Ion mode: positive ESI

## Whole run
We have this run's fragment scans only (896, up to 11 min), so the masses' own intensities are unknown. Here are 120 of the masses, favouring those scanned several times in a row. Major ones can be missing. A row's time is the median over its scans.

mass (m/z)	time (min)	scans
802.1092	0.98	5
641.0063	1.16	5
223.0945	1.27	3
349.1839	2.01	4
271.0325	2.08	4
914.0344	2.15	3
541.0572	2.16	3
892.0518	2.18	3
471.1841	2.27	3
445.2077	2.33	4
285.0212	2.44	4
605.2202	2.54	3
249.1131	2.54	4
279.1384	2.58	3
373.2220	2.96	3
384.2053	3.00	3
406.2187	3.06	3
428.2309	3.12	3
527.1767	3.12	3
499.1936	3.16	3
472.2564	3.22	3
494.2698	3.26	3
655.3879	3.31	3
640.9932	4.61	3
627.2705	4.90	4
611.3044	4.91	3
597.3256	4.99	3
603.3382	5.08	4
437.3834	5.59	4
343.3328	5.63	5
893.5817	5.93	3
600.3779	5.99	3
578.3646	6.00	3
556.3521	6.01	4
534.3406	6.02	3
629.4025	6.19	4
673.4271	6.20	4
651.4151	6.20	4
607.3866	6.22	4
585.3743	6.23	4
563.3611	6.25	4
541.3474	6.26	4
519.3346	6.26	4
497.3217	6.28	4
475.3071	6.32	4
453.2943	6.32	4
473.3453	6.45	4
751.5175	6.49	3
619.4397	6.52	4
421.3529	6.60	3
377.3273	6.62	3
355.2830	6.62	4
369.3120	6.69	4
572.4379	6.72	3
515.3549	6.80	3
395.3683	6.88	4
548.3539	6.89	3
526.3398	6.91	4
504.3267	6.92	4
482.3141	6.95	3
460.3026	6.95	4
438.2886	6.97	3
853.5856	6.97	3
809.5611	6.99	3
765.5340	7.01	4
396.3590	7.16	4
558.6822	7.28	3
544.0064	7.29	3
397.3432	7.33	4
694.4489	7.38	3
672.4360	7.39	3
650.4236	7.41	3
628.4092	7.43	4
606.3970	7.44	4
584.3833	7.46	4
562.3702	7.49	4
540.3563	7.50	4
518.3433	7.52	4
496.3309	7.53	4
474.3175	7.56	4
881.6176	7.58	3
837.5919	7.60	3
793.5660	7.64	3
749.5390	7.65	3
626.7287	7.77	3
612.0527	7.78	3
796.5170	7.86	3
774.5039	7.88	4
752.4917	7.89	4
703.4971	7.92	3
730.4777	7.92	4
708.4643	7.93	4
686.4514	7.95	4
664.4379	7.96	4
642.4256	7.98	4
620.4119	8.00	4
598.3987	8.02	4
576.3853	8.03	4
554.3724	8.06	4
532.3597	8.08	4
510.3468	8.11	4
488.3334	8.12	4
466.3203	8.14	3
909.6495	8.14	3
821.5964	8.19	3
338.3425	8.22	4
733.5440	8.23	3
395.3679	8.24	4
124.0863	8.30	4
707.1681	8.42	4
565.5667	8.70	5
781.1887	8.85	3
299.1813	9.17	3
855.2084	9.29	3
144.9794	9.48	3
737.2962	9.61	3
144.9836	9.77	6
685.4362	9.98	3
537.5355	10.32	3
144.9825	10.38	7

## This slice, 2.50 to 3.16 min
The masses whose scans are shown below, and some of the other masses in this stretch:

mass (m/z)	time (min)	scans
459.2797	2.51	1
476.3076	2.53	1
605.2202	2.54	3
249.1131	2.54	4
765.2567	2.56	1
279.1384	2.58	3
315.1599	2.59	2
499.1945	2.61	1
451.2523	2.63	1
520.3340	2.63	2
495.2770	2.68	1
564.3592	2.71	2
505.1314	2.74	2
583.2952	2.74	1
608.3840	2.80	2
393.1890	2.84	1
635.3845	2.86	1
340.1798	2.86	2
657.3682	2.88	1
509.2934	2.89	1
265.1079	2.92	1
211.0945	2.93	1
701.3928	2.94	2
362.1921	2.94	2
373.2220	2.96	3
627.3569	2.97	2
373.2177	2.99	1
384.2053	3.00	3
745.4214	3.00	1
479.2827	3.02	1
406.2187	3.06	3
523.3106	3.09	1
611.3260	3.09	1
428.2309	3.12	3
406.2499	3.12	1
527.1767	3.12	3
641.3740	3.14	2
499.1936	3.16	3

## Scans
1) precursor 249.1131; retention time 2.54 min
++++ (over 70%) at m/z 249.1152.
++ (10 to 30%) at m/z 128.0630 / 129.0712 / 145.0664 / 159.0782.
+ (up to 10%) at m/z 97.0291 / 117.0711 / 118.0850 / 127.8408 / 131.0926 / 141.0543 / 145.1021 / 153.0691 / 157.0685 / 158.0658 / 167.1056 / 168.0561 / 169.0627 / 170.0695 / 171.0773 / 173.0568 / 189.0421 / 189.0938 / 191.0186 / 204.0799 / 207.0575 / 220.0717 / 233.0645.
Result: Precursor loses C5H8O4 to 117.0711. Low-mass fragments fit 141.0543 C7H9O3+. No formula scored well. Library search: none.

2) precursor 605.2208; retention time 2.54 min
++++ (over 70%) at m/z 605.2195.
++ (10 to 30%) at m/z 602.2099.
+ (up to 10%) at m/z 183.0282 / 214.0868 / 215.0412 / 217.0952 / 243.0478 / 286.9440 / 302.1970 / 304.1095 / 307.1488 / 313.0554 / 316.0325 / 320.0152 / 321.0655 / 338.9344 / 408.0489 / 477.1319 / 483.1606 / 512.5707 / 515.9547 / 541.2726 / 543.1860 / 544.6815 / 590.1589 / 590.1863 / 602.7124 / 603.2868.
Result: Best ion formula, uncertain: C28H38NaO13+. This scan alone may not settle the call.

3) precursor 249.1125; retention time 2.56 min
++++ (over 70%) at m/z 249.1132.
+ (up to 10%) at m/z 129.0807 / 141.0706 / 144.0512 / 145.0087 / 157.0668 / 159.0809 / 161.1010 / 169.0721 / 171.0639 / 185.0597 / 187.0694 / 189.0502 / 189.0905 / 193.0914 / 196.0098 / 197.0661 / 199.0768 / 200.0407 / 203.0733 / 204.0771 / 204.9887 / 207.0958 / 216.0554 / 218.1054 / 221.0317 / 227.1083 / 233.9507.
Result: Best ion formula, uncertain: C14H17O4+.

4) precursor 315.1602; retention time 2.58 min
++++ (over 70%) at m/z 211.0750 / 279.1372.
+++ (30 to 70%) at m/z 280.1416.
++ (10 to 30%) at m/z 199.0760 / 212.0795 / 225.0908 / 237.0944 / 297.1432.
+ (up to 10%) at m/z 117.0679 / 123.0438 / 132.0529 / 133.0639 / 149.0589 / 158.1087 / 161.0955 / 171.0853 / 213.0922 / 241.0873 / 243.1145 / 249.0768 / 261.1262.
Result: [M+H]+ of C19H22O4; a weak lead is Oc1ccc2cc1Oc1ccc(cc1)CCC(O)CC(O)CC2 or something close to it. Confidence 0.51.
Structure candidates for C19H22O4 [M+H]+, most likely first:
  Oc1ccc2cc1Oc1ccc(cc1)CCC(O)CC(O)CC2: 0.27
  Oc1ccc2cc1Oc1ccc(cc1)CCCCC(O)C(O)C2 (in silico): 0.04
  Oc1ccc2cc1Oc1ccc(cc1)C(O)CCCC(O)CC2: 0.04
  Oc1ccc2cc1Oc1ccc(cc1)C(O)CC(O)CCCC2: 0.03
  other: 0.62
Fragment ions:
  123.0438 = C7H7O2+ loss of C12H16O2
  133.0639 = C9H9O+ loss of C10H14O3
  149.0589 = C9H9O2+ loss of C10H14O2
  161.0955 = C11H13O+ loss of C8H10O3
  199.0760 = C13H11O2+ loss of C6H12O2
  211.0750 = C14H11O2+ loss of C5H12O2
  225.0908 = C15H13O2+ loss of C4H10O2
  261.1262 = C19H17O+ loss of 3 H2O
  279.1372 = C19H19O2+ loss of 2 H2O

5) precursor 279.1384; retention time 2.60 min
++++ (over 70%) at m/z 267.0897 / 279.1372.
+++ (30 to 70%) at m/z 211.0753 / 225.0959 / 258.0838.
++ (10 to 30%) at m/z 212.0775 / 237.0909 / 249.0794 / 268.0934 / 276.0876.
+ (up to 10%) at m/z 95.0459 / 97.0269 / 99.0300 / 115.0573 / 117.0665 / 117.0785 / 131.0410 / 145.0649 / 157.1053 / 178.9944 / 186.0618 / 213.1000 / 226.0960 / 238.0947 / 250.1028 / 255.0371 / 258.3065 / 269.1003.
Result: Comes out with scan 4, and the two masses fit one molecule, C19H22O4, as [M+H]+ there and [M+H-2H2O]+ here. The ion is then C19H19O2+.

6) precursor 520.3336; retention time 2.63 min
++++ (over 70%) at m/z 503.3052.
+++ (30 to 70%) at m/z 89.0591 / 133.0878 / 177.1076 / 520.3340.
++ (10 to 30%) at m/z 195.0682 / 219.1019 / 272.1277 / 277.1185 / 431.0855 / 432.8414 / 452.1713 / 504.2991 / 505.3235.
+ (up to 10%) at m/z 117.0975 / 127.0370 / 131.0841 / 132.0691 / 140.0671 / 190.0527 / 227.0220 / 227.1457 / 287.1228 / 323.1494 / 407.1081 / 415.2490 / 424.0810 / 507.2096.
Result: Best ion formula, uncertain: C22H50NO12+. Confidence 0.58.
Fragment ions:
  89.0591 = C4H9O2+
  195.0682 = C13H9NO+•
  219.1019 = C13H15O3+
  272.1277 = C16H18NO3+
  503.3052 = C22H47O12+ loss of NH3
  504.2991 = C21H46NO12+ loss of CH4
  520.3340 = C22H50NO12+ (precursor)

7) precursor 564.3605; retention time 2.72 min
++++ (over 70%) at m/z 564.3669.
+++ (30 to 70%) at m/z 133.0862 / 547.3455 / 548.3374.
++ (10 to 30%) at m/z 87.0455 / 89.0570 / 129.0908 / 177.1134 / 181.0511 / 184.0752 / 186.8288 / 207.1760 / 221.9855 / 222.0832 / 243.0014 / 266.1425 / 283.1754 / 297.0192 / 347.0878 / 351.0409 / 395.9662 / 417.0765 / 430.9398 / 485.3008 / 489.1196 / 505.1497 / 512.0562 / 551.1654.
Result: Low-mass fragments fit 133.0862 C6H13O3+, 129.0908 C7H13O2+. Often a marker: 133.0862 (polyethylene glycol unit); isomers are possible. No formula scored well. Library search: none.

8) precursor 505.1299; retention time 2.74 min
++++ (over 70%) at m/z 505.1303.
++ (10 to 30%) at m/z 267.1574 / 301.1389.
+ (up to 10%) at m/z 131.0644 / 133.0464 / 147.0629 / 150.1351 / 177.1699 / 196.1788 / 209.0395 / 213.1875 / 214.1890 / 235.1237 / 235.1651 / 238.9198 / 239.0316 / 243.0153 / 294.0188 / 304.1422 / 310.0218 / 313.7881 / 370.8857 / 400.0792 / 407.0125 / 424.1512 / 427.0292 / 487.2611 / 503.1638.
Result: Best ion formula, uncertain: C22H26NaO12+. This scan alone may not settle the call.

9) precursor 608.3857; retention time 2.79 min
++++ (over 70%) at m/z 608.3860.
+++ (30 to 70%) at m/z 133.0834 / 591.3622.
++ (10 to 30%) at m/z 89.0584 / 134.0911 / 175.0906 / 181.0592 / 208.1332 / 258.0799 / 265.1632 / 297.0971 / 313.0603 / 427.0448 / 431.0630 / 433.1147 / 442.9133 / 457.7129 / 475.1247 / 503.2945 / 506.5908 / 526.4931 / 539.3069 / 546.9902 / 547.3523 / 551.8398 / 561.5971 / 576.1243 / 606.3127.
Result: Best ion formula, uncertain: C26H58NO14+. This scan alone may not settle the call. Much of the strong signal is not assigned to this ion.

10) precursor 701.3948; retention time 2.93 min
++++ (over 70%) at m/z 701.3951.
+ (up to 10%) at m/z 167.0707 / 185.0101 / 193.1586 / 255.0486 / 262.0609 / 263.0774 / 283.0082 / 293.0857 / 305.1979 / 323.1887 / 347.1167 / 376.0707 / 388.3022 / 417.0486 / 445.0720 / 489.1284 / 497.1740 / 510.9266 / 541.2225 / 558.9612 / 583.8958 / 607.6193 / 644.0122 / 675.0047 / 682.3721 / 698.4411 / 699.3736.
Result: Best ion formula, uncertain: C30H62NaO16+. Another ion of the same compound would help confirm this.

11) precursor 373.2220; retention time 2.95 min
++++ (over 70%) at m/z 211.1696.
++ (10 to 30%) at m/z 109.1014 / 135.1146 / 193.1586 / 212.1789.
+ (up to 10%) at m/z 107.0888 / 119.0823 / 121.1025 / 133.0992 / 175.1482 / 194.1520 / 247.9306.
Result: Ion C19H33O7+, likely [M+H]+ of C19H32O7; structure open. This scan alone may not settle the call. Confidence 0.77.
Fragment ions:
  109.1014 = C8H13+
  175.1482 = C13H19+ loss of C6H14O7
  193.1586 = C13H21O+ loss of C6H12O6
  211.1696 = C13H23O2+ loss of C6H10O5

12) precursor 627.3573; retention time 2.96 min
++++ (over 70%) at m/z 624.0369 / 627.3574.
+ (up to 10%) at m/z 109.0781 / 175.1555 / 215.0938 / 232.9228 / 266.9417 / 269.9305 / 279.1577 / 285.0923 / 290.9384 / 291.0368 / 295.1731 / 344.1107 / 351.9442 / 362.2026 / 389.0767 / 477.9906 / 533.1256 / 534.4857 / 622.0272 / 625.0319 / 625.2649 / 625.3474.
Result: Best ion formula, uncertain: C27H56NaO14+. Another ion of the same compound would help confirm this.

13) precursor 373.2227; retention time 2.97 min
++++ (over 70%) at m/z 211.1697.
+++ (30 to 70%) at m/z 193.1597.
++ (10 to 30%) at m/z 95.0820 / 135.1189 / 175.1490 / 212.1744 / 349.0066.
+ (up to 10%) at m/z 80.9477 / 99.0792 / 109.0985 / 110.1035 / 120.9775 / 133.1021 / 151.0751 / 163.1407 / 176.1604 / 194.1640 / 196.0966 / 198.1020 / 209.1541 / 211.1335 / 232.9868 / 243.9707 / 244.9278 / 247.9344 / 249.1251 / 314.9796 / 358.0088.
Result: Ion formula C19H33O7+; adduct and structure open. This scan alone may not settle the call.

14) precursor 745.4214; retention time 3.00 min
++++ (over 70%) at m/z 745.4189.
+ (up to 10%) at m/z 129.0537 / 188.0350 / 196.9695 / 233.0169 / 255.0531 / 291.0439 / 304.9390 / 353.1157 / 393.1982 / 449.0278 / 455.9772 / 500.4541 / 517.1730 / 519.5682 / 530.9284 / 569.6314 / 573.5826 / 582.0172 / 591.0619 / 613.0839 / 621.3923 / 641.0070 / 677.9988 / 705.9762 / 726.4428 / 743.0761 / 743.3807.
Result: Best ion formula, uncertain: C32H66NaO17+. This scan alone may not settle the call.

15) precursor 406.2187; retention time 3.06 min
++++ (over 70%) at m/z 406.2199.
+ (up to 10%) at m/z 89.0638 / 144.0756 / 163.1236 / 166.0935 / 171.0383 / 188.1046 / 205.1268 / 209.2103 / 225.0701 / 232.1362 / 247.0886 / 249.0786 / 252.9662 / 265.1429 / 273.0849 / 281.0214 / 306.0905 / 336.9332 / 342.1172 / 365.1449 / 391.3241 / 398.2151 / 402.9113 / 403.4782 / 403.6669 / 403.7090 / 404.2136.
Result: Best ion formula, uncertain: C20H33NNaO6+. Another ion of the same compound would help confirm this.

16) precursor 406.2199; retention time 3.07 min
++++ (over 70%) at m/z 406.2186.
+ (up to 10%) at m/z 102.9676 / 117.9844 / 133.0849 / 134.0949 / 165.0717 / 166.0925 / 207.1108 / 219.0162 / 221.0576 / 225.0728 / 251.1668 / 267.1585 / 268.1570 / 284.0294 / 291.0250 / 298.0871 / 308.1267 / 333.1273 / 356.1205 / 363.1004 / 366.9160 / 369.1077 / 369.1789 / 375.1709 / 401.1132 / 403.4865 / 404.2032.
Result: Best ion formula, uncertain: C20H33NNaO6+. Another ion of the same compound would help confirm this.

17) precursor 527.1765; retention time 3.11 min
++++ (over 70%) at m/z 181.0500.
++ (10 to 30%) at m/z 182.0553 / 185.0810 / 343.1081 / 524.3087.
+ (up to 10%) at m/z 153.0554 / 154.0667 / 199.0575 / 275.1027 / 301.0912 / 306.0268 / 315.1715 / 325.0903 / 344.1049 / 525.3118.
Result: Ion C24H31O13+, likely [M+H]+ of C24H30O13; structure open. Confidence 0.79.
Structure candidates for C24H30O13 [M+H]+, most likely first:
  COc1cc(C(=O)OCC2OC(Oc3cc(OC)c(OC)c(OC)c3)C(O)C(O)C2O)cc(OC)c1O: 0.20
  COc1cc(OC)c(OC2OC(COC(=O)c3cc(OC)c(O)c(OC)c3)C(O)C(O)C2O)c(OC)c1 (in silico): 0.03
  other: 0.77
Fragment ions:
  181.0500 = C9H9O4+
  185.0810 = C9H13O4+
  301.0912 = C13H17O8+
  325.0903 = C15H17O8+

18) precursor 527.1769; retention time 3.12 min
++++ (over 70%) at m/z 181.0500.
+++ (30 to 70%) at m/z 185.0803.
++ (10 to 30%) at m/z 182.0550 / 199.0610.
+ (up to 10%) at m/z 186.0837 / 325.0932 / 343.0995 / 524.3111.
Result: Ion C24H31O13+, likely [M+H]+ of C24H30O13; structure open. This scan alone may not settle the call. Confidence 0.78.
Structure candidates for C24H30O13 [M+H]+, most likely first:
  COc1cc(C(=O)OCC2OC(Oc3cc(OC)c(OC)c(OC)c3)C(O)C(O)C2O)cc(OC)c1O: 0.19
  COc1cc(OC)c(OC2OC(COC(=O)c3cc(OC)c(O)c(OC)c3)C(O)C(O)C2O)c(OC)c1 (in silico): 0.03
  other: 0.78
Fragment ions:
  181.0500 = C9H9O4+
  185.0803 = C9H13O4+

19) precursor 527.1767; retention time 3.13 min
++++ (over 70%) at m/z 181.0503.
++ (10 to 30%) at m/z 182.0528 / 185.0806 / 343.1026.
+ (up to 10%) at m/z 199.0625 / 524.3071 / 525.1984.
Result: Ion formula C24H31O13+; adduct and structure open. This scan alone may not settle the call.

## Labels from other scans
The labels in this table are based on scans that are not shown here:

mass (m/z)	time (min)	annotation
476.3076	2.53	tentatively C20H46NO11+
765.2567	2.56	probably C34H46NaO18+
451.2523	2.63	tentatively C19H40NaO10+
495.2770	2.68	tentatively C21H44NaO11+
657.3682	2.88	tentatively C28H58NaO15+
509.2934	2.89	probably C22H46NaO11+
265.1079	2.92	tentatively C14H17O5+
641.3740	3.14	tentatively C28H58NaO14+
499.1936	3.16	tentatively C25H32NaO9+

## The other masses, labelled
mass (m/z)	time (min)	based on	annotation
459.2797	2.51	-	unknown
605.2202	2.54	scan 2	tentatively C28H38NaO13+
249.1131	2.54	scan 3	tentatively C14H17O4+
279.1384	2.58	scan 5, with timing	probably [M+H-2H2O]+ of the molecule that gives 315.1599 (tentatively Oc1ccc2cc1Oc1ccc(cc1)CCC(O)CC(O)CC2 or an isomer)
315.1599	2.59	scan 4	tentatively Oc1ccc2cc1Oc1ccc(cc1)CCC(O)CC(O)CC2 or an isomer, C19H22O4 [M+H]+
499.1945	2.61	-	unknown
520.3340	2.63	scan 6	tentatively C22H50NO12+
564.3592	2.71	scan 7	unknown
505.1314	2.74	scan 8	tentatively C22H26NaO12+
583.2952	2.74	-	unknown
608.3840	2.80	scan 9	tentatively C26H58NO14+ (the spectrum may be mixed)
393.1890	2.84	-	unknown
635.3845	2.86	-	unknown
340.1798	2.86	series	likely a PEG-type polymer or detergent, one of a series 44.026 Da apart in neutral mass
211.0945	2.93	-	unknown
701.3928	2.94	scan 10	tentatively C30H62NaO16+
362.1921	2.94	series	likely a PEG-type polymer or detergent, one of a series 44.026 Da apart in neutral mass
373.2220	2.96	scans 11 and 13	probably C19H32O7 [M+H]+
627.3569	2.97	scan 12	tentatively C27H56NaO14+
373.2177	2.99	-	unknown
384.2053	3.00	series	likely a PEG-type polymer or detergent, one of a series 44.026 Da apart in neutral mass
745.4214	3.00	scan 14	tentatively C32H66NaO17+
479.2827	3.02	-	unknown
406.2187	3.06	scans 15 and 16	tentatively C20H33NNaO6+, in a PEG-type series, so probably a contaminant
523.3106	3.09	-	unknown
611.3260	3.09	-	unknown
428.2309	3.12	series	likely a PEG-type polymer or detergent, one of a series 44.026 Da apart in neutral mass
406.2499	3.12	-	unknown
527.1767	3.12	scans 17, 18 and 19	probably C24H30O13 [M+H]+

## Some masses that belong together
- At 2.59 min, 2 masses probably come from one molecule, tentatively Oc1ccc2cc1Oc1ccc(cc1)CCC(O)CC(O)CC2 or an isomer (C19H22O4): 315.1599 [M+H]+ and 279.1384 [M+H-2H2O]+.